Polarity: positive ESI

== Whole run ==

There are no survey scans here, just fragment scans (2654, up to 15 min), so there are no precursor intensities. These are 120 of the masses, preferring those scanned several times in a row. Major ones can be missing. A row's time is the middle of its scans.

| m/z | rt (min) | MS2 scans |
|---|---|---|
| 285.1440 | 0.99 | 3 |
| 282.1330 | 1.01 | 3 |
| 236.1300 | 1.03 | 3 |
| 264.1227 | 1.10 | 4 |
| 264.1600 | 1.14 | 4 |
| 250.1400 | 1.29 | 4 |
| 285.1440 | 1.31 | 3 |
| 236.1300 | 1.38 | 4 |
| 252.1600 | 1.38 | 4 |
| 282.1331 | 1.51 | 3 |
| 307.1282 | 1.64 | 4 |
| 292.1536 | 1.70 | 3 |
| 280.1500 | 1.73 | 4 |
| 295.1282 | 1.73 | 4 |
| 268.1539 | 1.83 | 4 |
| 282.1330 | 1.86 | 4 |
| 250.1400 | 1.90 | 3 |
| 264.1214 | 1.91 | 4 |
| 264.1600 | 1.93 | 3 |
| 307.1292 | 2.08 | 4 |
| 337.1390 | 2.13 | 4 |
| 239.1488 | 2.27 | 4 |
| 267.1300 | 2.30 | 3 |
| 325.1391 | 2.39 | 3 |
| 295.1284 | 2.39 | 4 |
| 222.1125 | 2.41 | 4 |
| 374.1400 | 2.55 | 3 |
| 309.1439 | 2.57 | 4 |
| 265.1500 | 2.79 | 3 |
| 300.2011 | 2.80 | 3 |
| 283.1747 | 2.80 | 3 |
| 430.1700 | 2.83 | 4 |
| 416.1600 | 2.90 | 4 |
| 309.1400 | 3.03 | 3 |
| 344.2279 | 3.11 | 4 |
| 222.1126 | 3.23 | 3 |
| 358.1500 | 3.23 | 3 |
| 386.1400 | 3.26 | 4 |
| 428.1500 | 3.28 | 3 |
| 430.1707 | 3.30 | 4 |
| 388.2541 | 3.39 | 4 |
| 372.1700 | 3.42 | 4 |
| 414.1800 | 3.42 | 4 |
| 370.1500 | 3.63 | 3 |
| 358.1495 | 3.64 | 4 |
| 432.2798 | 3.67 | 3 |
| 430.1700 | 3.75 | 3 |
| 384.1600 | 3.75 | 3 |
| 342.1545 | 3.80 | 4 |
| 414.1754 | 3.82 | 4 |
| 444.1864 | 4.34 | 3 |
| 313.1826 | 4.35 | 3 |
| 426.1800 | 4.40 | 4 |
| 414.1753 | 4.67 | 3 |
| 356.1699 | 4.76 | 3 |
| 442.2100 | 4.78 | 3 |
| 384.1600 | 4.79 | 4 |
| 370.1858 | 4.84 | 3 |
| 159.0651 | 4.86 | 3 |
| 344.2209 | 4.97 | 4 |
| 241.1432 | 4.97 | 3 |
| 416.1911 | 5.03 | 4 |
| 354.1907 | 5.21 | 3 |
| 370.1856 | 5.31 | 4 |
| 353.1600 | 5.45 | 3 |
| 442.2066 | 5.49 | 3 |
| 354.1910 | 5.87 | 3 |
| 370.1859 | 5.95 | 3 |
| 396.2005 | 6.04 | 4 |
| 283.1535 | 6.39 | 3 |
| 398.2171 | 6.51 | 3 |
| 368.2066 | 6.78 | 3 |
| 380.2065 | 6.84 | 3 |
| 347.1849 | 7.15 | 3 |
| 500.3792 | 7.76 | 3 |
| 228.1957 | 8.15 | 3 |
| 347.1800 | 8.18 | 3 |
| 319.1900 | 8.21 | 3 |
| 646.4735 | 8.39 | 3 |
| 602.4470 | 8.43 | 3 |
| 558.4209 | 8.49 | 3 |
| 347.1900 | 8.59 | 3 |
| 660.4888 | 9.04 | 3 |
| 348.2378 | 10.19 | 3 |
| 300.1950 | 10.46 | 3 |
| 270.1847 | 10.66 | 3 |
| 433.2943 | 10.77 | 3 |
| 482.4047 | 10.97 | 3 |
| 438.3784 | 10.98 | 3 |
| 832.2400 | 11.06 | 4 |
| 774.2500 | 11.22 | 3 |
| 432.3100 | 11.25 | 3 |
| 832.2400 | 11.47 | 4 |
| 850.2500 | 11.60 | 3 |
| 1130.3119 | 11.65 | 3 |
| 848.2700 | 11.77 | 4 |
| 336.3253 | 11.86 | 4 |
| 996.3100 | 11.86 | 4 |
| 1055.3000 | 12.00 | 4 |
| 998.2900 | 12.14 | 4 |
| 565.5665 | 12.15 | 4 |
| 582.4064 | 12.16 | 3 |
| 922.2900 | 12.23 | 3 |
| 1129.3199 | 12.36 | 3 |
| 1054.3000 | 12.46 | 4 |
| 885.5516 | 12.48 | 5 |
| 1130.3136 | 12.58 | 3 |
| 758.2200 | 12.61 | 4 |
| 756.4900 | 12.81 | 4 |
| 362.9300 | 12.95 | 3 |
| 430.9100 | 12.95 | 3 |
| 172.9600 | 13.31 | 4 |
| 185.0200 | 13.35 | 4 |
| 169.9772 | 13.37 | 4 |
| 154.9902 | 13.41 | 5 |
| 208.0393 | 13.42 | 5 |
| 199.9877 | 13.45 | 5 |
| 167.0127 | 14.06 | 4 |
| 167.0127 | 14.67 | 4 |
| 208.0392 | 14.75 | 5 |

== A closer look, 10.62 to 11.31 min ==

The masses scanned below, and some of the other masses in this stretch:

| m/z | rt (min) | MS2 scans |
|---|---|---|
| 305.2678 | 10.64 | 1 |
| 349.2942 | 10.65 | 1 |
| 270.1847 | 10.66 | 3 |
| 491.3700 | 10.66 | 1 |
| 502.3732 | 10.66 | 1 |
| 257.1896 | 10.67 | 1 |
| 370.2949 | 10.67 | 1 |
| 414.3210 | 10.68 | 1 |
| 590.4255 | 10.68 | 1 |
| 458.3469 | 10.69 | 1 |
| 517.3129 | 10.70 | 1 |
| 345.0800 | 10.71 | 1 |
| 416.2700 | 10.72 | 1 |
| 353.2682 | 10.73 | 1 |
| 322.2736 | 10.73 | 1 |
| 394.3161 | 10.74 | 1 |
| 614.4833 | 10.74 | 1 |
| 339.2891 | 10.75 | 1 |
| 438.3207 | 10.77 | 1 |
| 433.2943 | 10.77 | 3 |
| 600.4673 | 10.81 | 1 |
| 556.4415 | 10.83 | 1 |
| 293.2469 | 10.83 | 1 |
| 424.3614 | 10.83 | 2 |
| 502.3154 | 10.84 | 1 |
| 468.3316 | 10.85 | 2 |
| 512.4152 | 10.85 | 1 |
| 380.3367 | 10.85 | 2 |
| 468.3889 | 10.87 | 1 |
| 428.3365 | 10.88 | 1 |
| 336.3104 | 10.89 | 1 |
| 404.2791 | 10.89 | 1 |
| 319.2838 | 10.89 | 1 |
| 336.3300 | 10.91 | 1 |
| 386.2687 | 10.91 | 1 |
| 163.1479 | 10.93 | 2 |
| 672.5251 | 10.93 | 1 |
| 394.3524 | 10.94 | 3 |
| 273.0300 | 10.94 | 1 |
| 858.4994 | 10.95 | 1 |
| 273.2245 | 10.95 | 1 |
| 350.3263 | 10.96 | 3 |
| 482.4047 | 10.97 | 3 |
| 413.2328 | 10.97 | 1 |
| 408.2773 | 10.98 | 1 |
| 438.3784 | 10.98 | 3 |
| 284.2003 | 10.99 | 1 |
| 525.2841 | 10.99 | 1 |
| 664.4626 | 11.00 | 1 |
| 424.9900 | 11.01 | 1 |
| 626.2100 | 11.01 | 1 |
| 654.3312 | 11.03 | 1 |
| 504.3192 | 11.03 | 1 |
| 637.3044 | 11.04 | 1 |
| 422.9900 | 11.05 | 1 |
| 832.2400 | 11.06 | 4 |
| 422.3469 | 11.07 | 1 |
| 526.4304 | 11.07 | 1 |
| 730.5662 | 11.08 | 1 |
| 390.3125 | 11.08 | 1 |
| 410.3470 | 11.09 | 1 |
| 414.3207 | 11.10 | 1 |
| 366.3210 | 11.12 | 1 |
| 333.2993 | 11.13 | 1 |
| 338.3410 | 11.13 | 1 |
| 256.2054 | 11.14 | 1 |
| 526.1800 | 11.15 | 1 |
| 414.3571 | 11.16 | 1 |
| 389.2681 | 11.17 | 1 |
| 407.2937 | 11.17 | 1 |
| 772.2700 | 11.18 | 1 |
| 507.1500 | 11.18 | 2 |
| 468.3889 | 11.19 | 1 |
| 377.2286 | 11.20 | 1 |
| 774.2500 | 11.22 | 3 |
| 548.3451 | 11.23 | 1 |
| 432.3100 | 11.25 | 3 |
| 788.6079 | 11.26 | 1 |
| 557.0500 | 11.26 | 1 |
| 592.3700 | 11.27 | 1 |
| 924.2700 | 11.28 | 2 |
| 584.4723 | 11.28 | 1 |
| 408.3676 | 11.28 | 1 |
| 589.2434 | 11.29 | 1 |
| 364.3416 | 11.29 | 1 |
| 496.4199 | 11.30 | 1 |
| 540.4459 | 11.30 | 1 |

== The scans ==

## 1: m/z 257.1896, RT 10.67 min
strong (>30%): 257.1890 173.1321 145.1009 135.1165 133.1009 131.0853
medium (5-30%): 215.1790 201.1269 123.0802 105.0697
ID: The ion is C18H25O+. (p = 1.00).
Peak assignments:
- m/z 257.1890 precursor
- m/z 215.1790 C16H23+
- m/z 201.1269 C14H17O+
- m/z 173.1321 C13H17+
- m/z 145.1009 C11H13+
- m/z 135.1165 C10H15+
- m/z 133.1009 C10H13+
- m/z 131.0853 C10H11+
- m/z 123.0802 C8H11O+
- m/z 105.0697 C8H9+

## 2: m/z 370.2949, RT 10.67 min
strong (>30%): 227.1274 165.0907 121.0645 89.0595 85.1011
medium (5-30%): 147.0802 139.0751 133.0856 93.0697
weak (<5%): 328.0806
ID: C21H40NO4+; most likely C21H36O4 as [M+NH4]+. No structure assigned. (p = 0.99). Likely class: Phenol ethers.
Peak assignments:
- m/z 227.1274 C12H19O4+
- m/z 165.0907 C10H13O2+
- m/z 147.0802 C10H11O+
- m/z 139.0751 C8H11O2+
- m/z 121.0645 C8H9O+
- m/z 93.0697 C7H9+
- m/z 85.1011 C6H13+
Candidates for C21H36O4 [M+NH4]+, with the chance of each:
- CCCCCCC(C)(C)c1ccc(OCCOCCOCCO)cc1 (29%)
- something else (71%)

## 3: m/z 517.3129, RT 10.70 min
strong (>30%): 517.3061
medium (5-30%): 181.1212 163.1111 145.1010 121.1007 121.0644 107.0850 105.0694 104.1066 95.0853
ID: Formula candidates: C25H45N2O9+ 0.10. Small ions: 145.1010 C11H13+, 121.1007 C9H13+, 107.0850 C8H11+, 105.0694 C8H9+, 104.1066 C5H14NO+, 95.0853 C7H11+. Often a marker: 104.1066 (choline); isomers are possible.

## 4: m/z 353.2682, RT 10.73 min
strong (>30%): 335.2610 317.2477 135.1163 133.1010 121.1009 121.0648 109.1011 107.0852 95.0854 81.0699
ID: C21H37O4+; most likely C21H36O4 as [M+H]+. No structure assigned. (p = 0.88).
Peak assignments:
- m/z 317.2477 C21H33O2+
- m/z 135.1163 C10H15+
- m/z 133.1010 C10H13+
- m/z 121.1009 C9H13+
- m/z 121.0648 C8H9O+
- m/z 109.1011 C8H13+
- m/z 107.0852 C8H11+
- m/z 95.0854 C7H11+
- m/z 81.0699 C6H9+

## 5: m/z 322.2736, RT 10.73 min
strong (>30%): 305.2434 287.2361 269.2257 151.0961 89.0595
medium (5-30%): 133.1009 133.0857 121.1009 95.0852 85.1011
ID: C20H36NO2+; most likely C20H32O2 as [M+NH4]+. No structure assigned. (p = 0.99).
Peak assignments:
- m/z 287.2361 C20H31O+
- m/z 269.2257 C20H29+
- m/z 133.1009 C10H13+
- m/z 121.1009 C9H13+
- m/z 95.0852 C7H11+
- m/z 85.1011 C6H13+

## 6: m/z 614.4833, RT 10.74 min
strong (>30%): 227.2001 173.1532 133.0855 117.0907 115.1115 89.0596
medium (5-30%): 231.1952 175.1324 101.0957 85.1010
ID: C31H68NO10+; most likely C31H64O10 as [M+NH4]+. No structure assigned. (p = 0.94).
Peak assignments:
- m/z 231.1952 C13H27O3+
- m/z 227.2001 C14H27O2+
- m/z 175.1324 C9H19O3+
- m/z 173.1532 C10H21O2+
- m/z 133.0855 C6H13O3+
- m/z 117.0907 C6H13O2+
- m/z 115.1115 C7H15O+
- m/z 101.0957 C6H13O+
- m/z 89.0596 C4H9O2+
- m/z 85.1010 C6H13+
Candidates for C31H64O10 [M+NH4]+, with the chance of each:
- CCCCOCC(C)OCC(C)OCC(C)OCC(C)OCC(C)OCC(C)OCC(C)OCC(C)OCC(C)O (43%)
- CCCCOC(C)COC(C)COC(C)COC(C)COC(C)COC(C)COC(C)COC(C)COC(C)CO (14%)
- something else (43%)

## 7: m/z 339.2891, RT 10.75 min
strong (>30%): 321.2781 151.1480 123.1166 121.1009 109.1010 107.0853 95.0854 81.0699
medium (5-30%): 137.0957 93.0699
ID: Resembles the [M+H]+ spectrum of FA 20:2 (m/z 309.2788); the precursor differs by +CH2O. That gives C21H38O3 ([M+H]+). The link is tentative.
Peak assignments:
- m/z 321.2781 C21H37O2+
- m/z 151.1480 C11H19+
- m/z 137.0957 C9H13O+
- m/z 123.1166 C9H15+
- m/z 121.1009 C9H13+
- m/z 109.1010 C8H13+
- m/z 107.0853 C8H11+
- m/z 95.0854 C7H11+
- m/z 93.0699 C7H9+
- m/z 81.0699 C6H9+

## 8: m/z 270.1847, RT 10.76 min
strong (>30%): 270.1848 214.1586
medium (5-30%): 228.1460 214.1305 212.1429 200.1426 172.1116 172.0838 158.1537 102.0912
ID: Best ion formula, uncertain: C18H24NO+. (p = 0.87).
Peak assignments:
- m/z 270.1848 precursor
- m/z 214.1586 C15H20N+
- m/z 212.1429 C15H18N+
- m/z 200.1426 C14H18N+
- m/z 172.1116 C12H14N+
- m/z 102.0912 C5H12NO+

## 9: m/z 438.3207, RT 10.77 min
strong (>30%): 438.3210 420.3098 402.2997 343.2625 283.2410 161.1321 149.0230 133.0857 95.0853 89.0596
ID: The ion is C25H44NO5+. (p = 0.99).
Peak assignments:
- m/z 438.3210 precursor
- m/z 420.3098 C25H42NO4+
- m/z 402.2997 C25H40NO3+
- m/z 343.2625 C23H35O2+
- m/z 161.1321 C12H17+
- m/z 149.0230 C8H5O3+
- m/z 95.0853 C7H11+

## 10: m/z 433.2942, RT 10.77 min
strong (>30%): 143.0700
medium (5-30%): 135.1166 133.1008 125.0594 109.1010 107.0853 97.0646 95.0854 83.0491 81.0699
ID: The ion is C26H41O5+. (p = 1.00).
Peak assignments:
- m/z 143.0700 C7H11O3+
- m/z 135.1166 C10H15+
- m/z 133.1008 C10H13+
- m/z 125.0594 C7H9O2+
- m/z 109.1010 C8H13+
- m/z 107.0853 C8H11+
- m/z 97.0646 C6H9O+
- m/z 95.0854 C7H11+
- m/z 83.0491 C5H7O+
- m/z 81.0699 C6H9+

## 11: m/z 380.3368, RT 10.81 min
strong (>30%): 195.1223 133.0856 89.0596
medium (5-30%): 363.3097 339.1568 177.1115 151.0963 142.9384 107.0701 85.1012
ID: Likely 3,6,9,12-Tetraoxatetracosan-1-ol, CCCCCCCCCCCCOCCOCCOCCOCCO or a close isomer (C20H42O5, [M+NH4]+). (p = 0.80).
Peak assignments:
- m/z 363.3097 C20H43O5+
- m/z 195.1223 C8H19O5+
- m/z 151.0963 C6H15O4+
- m/z 107.0701 C4H11O3+
- m/z 85.1012 C6H13+

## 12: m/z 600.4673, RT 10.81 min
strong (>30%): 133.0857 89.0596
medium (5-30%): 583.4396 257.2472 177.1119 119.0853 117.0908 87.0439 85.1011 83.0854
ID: [M+NH4]+ of C30H62O10. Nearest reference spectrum Polidocanol, CCCCCCCCCCCCOCCOCCOCCOCCOCCOCCOCCOCCOCCO; the fit is partial, so an isomer is as likely. Chain, branch and double-bond positions are not determined.
Peak assignments:
- m/z 583.4396 C30H63O10+
- m/z 257.2472 C16H33O2+
- m/z 177.1119 C8H17O4+
- m/z 133.0857 C6H13O3+
- m/z 117.0908 C6H13O2+
- m/z 89.0596 C4H9O2+
- m/z 87.0439 C4H7O2+
- m/z 85.1011 C6H13+
- m/z 83.0854 C6H11+

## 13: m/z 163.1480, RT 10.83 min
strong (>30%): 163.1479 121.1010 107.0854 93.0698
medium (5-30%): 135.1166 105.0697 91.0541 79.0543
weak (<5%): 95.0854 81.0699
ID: The ion is C12H19+. (p = 1.00).
Peak assignments:
- m/z 163.1479 precursor
- m/z 135.1166 C10H15+
- m/z 121.1010 C9H13+
- m/z 107.0854 C8H11+
- m/z 105.0697 C8H9+
- m/z 95.0854 C7H11+
- m/z 93.0698 C7H9+
- m/z 91.0541 C7H7+
- m/z 79.0543 C6H7+

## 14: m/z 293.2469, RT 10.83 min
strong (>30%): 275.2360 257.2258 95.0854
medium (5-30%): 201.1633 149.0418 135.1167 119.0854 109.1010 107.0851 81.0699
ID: C19H33O2+; most likely C19H32O2 as [M+H]+. No structure assigned. (p = 0.85).
Peak assignments:
- m/z 275.2360 C19H31O+
- m/z 257.2258 C19H29+
- m/z 135.1167 C10H15+
- m/z 119.0854 C9H11+
- m/z 109.1010 C8H13+
- m/z 107.0851 C8H11+
- m/z 95.0854 C7H11+
- m/z 81.0699 C6H9+

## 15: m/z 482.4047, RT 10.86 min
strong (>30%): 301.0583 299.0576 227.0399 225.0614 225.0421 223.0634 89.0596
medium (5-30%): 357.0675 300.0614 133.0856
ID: C25H56NO7+; most likely C25H52O7 as [M+NH4]+. No structure assigned.

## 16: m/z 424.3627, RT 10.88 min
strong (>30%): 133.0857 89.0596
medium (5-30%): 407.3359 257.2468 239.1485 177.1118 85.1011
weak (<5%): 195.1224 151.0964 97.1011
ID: Likely Laureth-5, CCCCCCCCCCCCOCCOCCOCCOCCOCCO or a close isomer (C22H46O6, [M+NH4]+). (p = 0.82).
Peak assignments:
- m/z 407.3359 C22H47O6+
- m/z 239.1485 C10H23O6+
- m/z 151.0964 C6H15O4+
- m/z 85.1011 C6H13+

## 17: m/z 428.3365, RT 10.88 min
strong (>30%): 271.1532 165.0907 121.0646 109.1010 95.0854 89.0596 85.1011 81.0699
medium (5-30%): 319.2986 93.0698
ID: C24H46NO5+; most likely C24H42O5 as [M+NH4]+. No structure assigned. (p = 0.95).
Peak assignments:
- m/z 319.2986 C22H39O+
- m/z 271.1532 C14H23O5+
- m/z 165.0907 C10H13O2+
- m/z 121.0646 C8H9O+
- m/z 109.1010 C8H13+
- m/z 95.0854 C7H11+
- m/z 93.0698 C7H9+
- m/z 85.1011 C6H13+
- m/z 81.0699 C6H9+

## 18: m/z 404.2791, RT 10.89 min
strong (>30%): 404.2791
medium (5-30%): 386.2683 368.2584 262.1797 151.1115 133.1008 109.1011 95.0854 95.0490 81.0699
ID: The ion is C24H38NO4+. (p = 0.99).
Peak assignments:
- m/z 404.2791 precursor
- m/z 386.2683 C24H36NO3+
- m/z 368.2584 C24H34NO2+
- m/z 262.1797 C16H24NO2+
- m/z 151.1115 C10H15O+
- m/z 133.1008 C10H13+
- m/z 109.1011 C8H13+
- m/z 95.0854 C7H11+
- m/z 95.0490 C6H7O+
- m/z 81.0699 C6H9+

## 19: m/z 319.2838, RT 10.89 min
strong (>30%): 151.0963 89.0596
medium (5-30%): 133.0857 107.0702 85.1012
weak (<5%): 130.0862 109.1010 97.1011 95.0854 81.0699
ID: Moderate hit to Triethylene Glycol Monododecyl Ether, CCCCCCCCCCCCOCCOCCOCCO; C18H38O4 as [M+H]+. The formula is firmer than the structure. The spectrum does not place double bonds or branches.
Peak assignments:
- m/z 151.0963 C6H15O4+
- m/z 107.0702 C4H11O3+
- m/z 97.1011 C7H13+
- m/z 85.1012 C6H13+

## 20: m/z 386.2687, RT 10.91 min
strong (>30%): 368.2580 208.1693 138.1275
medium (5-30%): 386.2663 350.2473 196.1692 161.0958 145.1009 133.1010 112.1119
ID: The ion is C24H36NO3+. (p = 1.00).
Peak assignments:
- m/z 386.2663 precursor
- m/z 368.2580 C24H34NO2+
- m/z 350.2473 C24H32NO+
- m/z 208.1693 C13H22NO+
- m/z 196.1692 C12H22NO+
- m/z 161.0958 C11H13O+
- m/z 145.1009 C11H13+
- m/z 138.1275 C9H16N+
- m/z 133.1010 C10H13+
- m/z 112.1119 C7H14N+

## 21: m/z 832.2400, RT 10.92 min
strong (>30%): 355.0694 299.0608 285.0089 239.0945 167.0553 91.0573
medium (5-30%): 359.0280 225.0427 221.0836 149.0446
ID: Reads as siloxane background ion. (p = 0.95)

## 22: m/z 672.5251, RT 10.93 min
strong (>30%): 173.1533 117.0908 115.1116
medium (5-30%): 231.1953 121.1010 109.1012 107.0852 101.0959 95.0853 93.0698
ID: C34H74NO11+; most likely C34H70O11 as [M+NH4]+. No structure assigned. (p = 0.92).
Peak assignments:
- m/z 231.1953 C13H27O3+
- m/z 173.1533 C10H21O2+
- m/z 121.1010 C9H13+
- m/z 117.0908 C6H13O2+
- m/z 115.1116 C7H15O+
- m/z 109.1012 C8H13+
- m/z 107.0852 C8H11+
- m/z 101.0959 C6H13O+
- m/z 95.0853 C7H11+
- m/z 93.0698 C7H9+
Candidates for C34H70O11 [M+NH4]+, with the chance of each:
- CCCCOC(C)COC(C)COC(C)COC(C)COC(C)COC(C)COC(C)COC(C)COC(C)COC(C)CO (15%)
- CCCCOCC(C)OCC(C)OCC(C)OCC(C)OCC(C)OCC(C)OCC(C)OCC(C)OCC(C)OCC(C)O (in silico) (12%)
- something else (73%)

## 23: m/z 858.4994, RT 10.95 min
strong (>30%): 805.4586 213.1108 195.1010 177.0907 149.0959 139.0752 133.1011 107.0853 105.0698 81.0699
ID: The ion is C47H72NO13+. (p = 0.99).
Peak assignments:
- m/z 805.4586 C43H67NO13+•
- m/z 213.1108 C11H17O4+
- m/z 195.1010 C11H15O3+
- m/z 177.0907 C11H13O2+
- m/z 149.0959 C10H13O+
- m/z 139.0752 C8H11O2+
- m/z 133.1011 C10H13+
- m/z 107.0853 C8H11+
- m/z 105.0698 C8H9+
- m/z 81.0699 C6H9+

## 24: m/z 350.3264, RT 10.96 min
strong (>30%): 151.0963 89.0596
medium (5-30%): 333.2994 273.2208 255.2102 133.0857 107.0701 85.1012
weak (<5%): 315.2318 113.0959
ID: [M+NH4]+ of C19H40O4; a weak lead is 2-[2-(2-tridecoxyethoxy)ethoxy]ethanol, CCCCCCCCCCCCCOCCOCCOCCO or something close to it. (p = 0.56).
Peak assignments:
- m/z 333.2994 C19H41O4+
- m/z 151.0963 C6H15O4+
- m/z 113.0959 C7H13O+
- m/z 107.0701 C4H11O3+
- m/z 85.1012 C6H13+

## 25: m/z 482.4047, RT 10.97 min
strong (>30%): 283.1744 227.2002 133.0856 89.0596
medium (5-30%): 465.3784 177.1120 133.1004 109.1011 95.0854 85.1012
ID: C25H56NO7+; most likely C25H52O7 as [M+NH4]+. No structure assigned. This scan alone may not settle the call. (p = 0.84).
Peak assignments:
- m/z 465.3784 C25H53O7+
- m/z 283.1744 C12H27O7+
- m/z 227.2002 C14H27O2+
- m/z 133.1004 C10H13+
- m/z 109.1011 C8H13+
- m/z 95.0854 C7H11+
- m/z 85.1012 C6H13+
Candidates for C25H52O7 [M+NH4]+, with the chance of each:
- CCCCCCCCCCCCCOCCOCCOCCOCCOCCOCCO (22%)
- CCCCCCCCCCCC(C)OCCOCCOCCOCCOCCOCCO (in silico) (6%)
- something else (72%)

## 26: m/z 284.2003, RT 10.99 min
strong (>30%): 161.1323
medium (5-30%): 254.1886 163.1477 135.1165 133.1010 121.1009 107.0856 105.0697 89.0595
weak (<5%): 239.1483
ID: The ion is C19H26NO+. (p = 0.99).
Peak assignments:
- m/z 254.1886 C18H24N+
- m/z 163.1477 C12H19+
- m/z 161.1323 C12H17+
- m/z 135.1165 C10H15+
- m/z 133.1010 C10H13+
- m/z 121.1009 C9H13+
- m/z 107.0856 C8H11+
- m/z 105.0697 C8H9+

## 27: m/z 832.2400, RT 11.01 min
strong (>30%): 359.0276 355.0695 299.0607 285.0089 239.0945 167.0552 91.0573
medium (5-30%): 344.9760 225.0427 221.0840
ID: Reads as siloxane background ion. (p = 0.95)

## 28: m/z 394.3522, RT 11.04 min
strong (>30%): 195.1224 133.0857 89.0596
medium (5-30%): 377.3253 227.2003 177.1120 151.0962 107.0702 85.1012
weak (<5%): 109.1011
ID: C21H48NO5+; most likely C21H44O5 as [M+NH4]+. No structure assigned. (p = 0.95).
Peak assignments:
- m/z 377.3253 C21H45O5+
- m/z 195.1224 C8H19O5+
- m/z 151.0962 C6H15O4+
- m/z 109.1011 C8H13+
- m/z 107.0702 C4H11O3+
- m/z 85.1012 C6H13+
Candidates for C21H44O5 [M+NH4]+, with the chance of each:
- 2-[2-[2-(2-tridecoxyethoxy)ethoxy]ethoxy]ethanol, CCCCCCCCCCCCCOCCOCCOCCOCCO (13%)
- 2-[2-[2-(2-tridecan-7-yloxyethoxy)ethoxy]ethoxy]ethanol, CCCCCCC(CCCCCC)OCCOCCOCCOCCO (6%)
- CCCCCCCCCCCC(C)OCCOCCOCCOCCO (in silico) (4%)
- something else (77%)

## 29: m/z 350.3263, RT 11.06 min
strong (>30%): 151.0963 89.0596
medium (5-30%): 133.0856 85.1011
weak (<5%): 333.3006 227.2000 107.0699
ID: [M+NH4]+ of C19H40O4; a weak lead is 2-[2-(2-tridecoxyethoxy)ethoxy]ethanol, CCCCCCCCCCCCCOCCOCCOCCO or something close to it. (p = 0.56).
Peak assignments:
- m/z 151.0963 C6H15O4+
- m/z 107.0699 C4H11O3+
- m/z 85.1011 C6H13+

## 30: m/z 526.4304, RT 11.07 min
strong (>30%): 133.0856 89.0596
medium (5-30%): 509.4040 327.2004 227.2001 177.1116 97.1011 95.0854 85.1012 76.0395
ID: C27H60NO8+; most likely C27H56O8 as [M+NH4]+. No structure assigned. (p = 0.92). Likely class: Organooxygen compounds.
Peak assignments:
- m/z 509.4040 C27H57O8+
- m/z 327.2004 C14H31O8+
- m/z 227.2001 C14H27O2+
- m/z 97.1011 C7H13+
- m/z 95.0854 C7H11+
- m/z 85.1012 C6H13+

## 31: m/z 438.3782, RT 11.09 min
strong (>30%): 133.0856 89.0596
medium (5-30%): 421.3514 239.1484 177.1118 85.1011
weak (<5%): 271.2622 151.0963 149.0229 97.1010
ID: C23H52NO6+; most likely C23H48O6 as [M+NH4]+. No structure assigned. (p = 0.98).
Peak assignments:
- m/z 421.3514 C23H49O6+
- m/z 239.1484 C10H23O6+
- m/z 151.0963 C6H15O4+
- m/z 85.1011 C6H13+

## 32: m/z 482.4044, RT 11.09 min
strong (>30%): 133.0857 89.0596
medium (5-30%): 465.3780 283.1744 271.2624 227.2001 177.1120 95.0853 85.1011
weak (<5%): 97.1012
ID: C25H56NO7+; most likely C25H52O7 as [M+NH4]+. No structure assigned. (p = 0.96). Likely class: Organooxygen compounds.
Peak assignments:
- m/z 465.3780 C25H53O7+
- m/z 283.1744 C12H27O7+
- m/z 227.2001 C14H27O2+
- m/z 97.1012 C7H13+
- m/z 95.0853 C7H11+
- m/z 85.1011 C6H13+

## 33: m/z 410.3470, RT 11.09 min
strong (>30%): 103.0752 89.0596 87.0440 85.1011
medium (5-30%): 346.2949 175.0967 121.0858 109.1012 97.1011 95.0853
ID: The ion is C21H48NO6+. (p = 0.91).
Peak assignments:
- m/z 346.2949 C19H40NO4+
- m/z 175.0967 C8H15O4+
- m/z 121.0858 C5H13O3+
- m/z 109.1012 C8H13+
- m/z 103.0752 C5H11O2+
- m/z 97.1011 C7H13+
- m/z 95.0853 C7H11+
- m/z 87.0440 C4H7O2+
- m/z 85.1011 C6H13+

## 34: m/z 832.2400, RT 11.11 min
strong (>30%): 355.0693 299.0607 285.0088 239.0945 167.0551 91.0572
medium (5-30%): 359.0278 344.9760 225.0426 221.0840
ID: Reads as siloxane background ion. (p = 0.95)

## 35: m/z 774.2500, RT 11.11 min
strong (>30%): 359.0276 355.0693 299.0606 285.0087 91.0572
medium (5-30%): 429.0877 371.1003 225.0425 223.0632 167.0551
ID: Reads as siloxane background ion. (p = 0.95)

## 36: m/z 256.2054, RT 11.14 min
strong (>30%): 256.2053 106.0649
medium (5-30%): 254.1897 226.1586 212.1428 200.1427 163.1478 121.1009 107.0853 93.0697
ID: The ion is C18H26N+. (p = 1.00).
Peak assignments:
- m/z 256.2053 precursor
- m/z 226.1586 C16H20N+
- m/z 212.1428 C15H18N+
- m/z 200.1427 C14H18N+
- m/z 163.1478 C12H19+
- m/z 121.1009 C9H13+
- m/z 107.0853 C8H11+
- m/z 106.0649 C7H8N+
- m/z 93.0697 C7H9+

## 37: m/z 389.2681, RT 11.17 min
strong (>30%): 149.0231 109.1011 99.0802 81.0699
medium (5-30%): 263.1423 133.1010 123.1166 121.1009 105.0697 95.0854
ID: Best ion formula, uncertain: C24H37O4+. This ion alone may not settle the call. (p = 0.69).
Peak assignments:
- m/z 149.0231 C8H5O3+
- m/z 133.1010 C10H13+
- m/z 123.1166 C9H15+
- m/z 121.1009 C9H13+
- m/z 109.1011 C8H13+
- m/z 105.0697 C8H9+
- m/z 99.0802 C6H11O+
- m/z 95.0854 C7H11+
- m/z 81.0699 C6H9+

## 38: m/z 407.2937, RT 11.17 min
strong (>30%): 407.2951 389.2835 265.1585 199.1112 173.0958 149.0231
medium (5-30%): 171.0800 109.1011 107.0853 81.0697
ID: The ion is C28H39O2+. (p = 0.97).
Peak assignments:
- m/z 407.2951 precursor
- m/z 389.2835 C28H37O+
- m/z 265.1585 C19H21O+
- m/z 199.1112 C14H15O+
- m/z 173.0958 C12H13O+
- m/z 171.0800 C12H11O+
- m/z 109.1011 C8H13+
- m/z 107.0853 C8H11+
- m/z 81.0697 C6H9+

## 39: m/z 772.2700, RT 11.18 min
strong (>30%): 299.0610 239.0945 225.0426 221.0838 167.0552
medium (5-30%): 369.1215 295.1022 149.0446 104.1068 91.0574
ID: Reads as siloxane background ion. (p = 0.95)

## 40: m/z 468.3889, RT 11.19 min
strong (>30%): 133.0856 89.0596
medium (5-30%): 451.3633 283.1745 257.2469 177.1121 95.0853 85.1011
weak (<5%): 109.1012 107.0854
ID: C24H54NO7+; most likely C24H50O7 as [M+NH4]+. No structure assigned. (p = 0.81).
Peak assignments:
- m/z 451.3633 C24H51O7+
- m/z 283.1745 C12H27O7+
- m/z 257.2469 C16H33O2+
- m/z 109.1012 C8H13+
- m/z 107.0854 C8H11+
- m/z 95.0853 C7H11+
- m/z 85.1011 C6H13+
Candidates for C24H50O7 [M+NH4]+, with the chance of each:
- Hexaethylene glycol monododecyl ether, CCCCCCCCCCCCOCCOCCOCCOCCOCCOCCO (38%)
- CCCCCCCCCCC(C)OCCOCCOCCOCCOCCOCCO (in silico) (5%)
- something else (57%)

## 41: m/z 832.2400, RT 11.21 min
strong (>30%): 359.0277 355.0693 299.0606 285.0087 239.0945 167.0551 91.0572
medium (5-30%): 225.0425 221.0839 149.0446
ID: Reads as siloxane background ion. (p = 0.95)

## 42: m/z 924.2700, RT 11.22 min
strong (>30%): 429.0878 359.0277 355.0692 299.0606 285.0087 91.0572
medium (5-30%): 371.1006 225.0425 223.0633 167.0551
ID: Reads as siloxane background ion. (p = 0.95)

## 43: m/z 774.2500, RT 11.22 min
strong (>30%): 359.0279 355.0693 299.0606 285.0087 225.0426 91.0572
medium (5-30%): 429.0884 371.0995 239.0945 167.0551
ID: Reads as siloxane background ion. (p = 0.95)

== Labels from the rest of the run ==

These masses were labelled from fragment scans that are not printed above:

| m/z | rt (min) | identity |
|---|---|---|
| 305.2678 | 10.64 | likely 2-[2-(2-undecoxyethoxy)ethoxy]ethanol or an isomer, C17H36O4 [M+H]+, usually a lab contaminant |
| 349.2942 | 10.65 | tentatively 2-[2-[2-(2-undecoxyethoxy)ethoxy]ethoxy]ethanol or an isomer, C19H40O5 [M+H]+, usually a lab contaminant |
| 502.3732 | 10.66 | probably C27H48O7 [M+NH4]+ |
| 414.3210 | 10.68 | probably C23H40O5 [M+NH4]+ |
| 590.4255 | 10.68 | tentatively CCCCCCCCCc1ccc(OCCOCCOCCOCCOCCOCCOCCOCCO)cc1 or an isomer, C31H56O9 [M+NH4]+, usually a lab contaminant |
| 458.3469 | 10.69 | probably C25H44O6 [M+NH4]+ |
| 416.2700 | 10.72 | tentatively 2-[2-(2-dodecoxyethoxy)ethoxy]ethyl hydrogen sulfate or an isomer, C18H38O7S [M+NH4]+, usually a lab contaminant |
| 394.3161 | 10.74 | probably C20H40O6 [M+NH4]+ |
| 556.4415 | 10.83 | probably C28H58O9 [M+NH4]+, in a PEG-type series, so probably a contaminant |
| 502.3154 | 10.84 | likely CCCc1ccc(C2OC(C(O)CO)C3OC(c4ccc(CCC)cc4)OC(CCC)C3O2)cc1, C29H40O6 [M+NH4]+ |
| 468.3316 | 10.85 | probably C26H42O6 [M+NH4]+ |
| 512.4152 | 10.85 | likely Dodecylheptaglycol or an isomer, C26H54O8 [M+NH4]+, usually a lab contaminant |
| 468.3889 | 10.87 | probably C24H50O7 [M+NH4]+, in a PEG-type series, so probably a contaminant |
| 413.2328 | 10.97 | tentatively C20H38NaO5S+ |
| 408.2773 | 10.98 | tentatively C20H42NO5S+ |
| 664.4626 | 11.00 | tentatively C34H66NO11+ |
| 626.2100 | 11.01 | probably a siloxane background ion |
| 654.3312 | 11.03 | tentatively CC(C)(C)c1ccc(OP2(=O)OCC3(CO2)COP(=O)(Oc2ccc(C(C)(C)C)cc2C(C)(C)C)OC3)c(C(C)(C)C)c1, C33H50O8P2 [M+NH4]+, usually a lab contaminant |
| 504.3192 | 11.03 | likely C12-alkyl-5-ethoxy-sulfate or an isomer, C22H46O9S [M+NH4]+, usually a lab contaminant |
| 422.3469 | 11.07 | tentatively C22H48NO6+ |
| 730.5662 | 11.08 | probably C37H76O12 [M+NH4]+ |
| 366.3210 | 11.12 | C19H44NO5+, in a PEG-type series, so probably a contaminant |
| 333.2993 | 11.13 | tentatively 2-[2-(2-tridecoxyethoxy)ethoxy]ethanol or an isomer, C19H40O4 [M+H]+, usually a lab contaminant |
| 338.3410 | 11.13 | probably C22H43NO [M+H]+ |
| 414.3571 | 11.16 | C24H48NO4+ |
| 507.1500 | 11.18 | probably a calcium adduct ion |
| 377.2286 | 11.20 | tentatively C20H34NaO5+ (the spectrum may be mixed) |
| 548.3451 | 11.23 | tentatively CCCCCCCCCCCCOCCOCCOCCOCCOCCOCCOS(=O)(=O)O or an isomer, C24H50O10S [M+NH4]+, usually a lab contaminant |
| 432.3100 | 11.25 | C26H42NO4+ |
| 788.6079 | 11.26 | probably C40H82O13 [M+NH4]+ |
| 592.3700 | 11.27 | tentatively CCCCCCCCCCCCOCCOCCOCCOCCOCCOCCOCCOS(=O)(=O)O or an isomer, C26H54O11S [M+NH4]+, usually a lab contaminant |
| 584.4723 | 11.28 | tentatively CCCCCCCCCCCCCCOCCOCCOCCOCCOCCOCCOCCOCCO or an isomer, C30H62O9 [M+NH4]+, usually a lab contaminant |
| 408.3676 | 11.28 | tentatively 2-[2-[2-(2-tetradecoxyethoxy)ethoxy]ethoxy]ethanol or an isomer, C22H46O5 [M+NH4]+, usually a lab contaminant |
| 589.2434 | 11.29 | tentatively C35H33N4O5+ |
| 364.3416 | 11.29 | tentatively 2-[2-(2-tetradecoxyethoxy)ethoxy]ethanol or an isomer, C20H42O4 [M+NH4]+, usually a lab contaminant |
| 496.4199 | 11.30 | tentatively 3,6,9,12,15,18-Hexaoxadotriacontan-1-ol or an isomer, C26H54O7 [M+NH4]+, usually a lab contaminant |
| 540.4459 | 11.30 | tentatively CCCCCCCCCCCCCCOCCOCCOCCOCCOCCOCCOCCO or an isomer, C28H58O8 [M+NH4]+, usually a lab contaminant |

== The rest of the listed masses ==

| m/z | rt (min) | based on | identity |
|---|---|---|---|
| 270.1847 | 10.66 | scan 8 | tentatively C18H24NO+ |
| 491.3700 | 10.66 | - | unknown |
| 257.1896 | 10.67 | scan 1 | C18H25O+ |
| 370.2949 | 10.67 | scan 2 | probably C21H36O4 [M+NH4]+ |
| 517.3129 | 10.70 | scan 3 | unknown |
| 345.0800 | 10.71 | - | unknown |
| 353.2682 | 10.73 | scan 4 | probably C21H36O4 [M+H]+ |
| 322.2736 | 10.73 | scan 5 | probably C20H32O2 [M+NH4]+ |
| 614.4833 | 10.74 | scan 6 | probably C31H64O10 [M+NH4]+ |
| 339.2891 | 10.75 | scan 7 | probably C21H38O3 [M+H]+ |
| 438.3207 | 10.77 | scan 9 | C25H44NO5+ |
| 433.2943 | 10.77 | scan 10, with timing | probably [M+H-H2O]+ of the molecule that gives 468.3316 (C26H42O6) |
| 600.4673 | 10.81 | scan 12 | tentatively Polidocanol or an isomer, C30H62O10 [M+NH4]+, usually a lab contaminant |
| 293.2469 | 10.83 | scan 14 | probably C19H32O2 [M+H]+ |
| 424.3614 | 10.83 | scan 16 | likely Laureth-5 or an isomer, C22H46O6 [M+NH4]+, usually a lab contaminant |
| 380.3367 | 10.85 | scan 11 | likely 3,6,9,12-Tetraoxatetracosan-1-ol or an isomer, C20H42O5 [M+NH4]+, usually a lab contaminant |
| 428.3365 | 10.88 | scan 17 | probably C24H42O5 [M+NH4]+ |
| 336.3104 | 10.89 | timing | probably [M+NH4]+ of the molecule that gives 319.2838 (tentatively Triethylene Glycol Monododecyl Ether or an isomer), usually a lab contaminant |
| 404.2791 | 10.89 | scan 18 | C24H38NO4+ |
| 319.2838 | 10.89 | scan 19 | tentatively Triethylene Glycol Monododecyl Ether or an isomer, C18H38O4 [M+H]+, usually a lab contaminant |
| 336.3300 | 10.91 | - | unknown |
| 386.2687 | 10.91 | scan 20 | C24H36NO3+ |
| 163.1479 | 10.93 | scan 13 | C12H19+ |
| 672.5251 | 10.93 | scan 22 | probably C34H70O11 [M+NH4]+ |
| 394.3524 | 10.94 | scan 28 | probably C21H44O5 [M+NH4]+, in a PEG-type series, so probably a contaminant |
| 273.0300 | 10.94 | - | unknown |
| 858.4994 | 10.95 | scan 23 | C47H72NO13+ |
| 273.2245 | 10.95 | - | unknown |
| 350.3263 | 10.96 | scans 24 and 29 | tentatively 2-[2-(2-tridecoxyethoxy)ethoxy]ethanol or an isomer, C19H40O4 [M+NH4]+, usually a lab contaminant |
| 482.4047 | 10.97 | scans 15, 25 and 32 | probably C25H52O7 [M+NH4]+, in a PEG-type series, so probably a contaminant |
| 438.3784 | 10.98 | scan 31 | probably C23H48O6 [M+NH4]+, in a PEG-type series, so probably a contaminant |
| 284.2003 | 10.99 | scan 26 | C19H26NO+ |
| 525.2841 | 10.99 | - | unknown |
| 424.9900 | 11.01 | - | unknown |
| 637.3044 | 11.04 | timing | probably [M+H]+ of the molecule that gives 654.3312 (C33H50O8P2), usually a lab contaminant |
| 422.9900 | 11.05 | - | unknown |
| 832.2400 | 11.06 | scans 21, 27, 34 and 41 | probably a siloxane background ion |
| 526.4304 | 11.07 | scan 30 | probably C27H56O8 [M+NH4]+, in a PEG-type series, so probably a contaminant |
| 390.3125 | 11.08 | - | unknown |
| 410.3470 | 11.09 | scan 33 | C21H48NO6+, in a PEG-type series, so probably a contaminant |
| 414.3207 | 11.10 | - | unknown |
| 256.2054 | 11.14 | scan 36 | C18H26N+ |
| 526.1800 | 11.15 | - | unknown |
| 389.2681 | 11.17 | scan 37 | tentatively C24H37O4+ |
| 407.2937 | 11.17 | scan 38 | C28H39O2+ |
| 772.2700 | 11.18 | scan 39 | probably a siloxane background ion |
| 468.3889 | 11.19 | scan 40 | probably C24H50O7 [M+NH4]+, in a PEG-type series, so probably a contaminant |
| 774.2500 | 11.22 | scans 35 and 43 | probably a siloxane background ion |
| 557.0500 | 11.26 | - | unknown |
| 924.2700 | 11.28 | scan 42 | probably a siloxane background ion |

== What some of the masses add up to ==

- At 10.85 min, 2 masses probably come from one molecule, C26H42O6: 468.3316 [M+NH4]+ and 433.2943 [M+H-H2O]+.
- At 10.89 min, 2 masses probably come from one molecule, tentatively Triethylene Glycol Monododecyl Ether or an isomer (C18H38O4), usually a lab contaminant: 319.2838 [M+H]+ and 336.3104 [M+NH4]+.
- At 11.03 min, 2 masses probably come from one molecule, tentatively CC(C)(C)c1ccc(OP2(=O)OCC3(CO2)COP(=O)(Oc2ccc(C(C)(C)C)cc2C(C)(C)C)OC3)c(C(C)(C)C)c1 (C33H50O8P2), usually a lab contaminant: 654.3312 [M+NH4]+ and 637.3044 [M+H]+.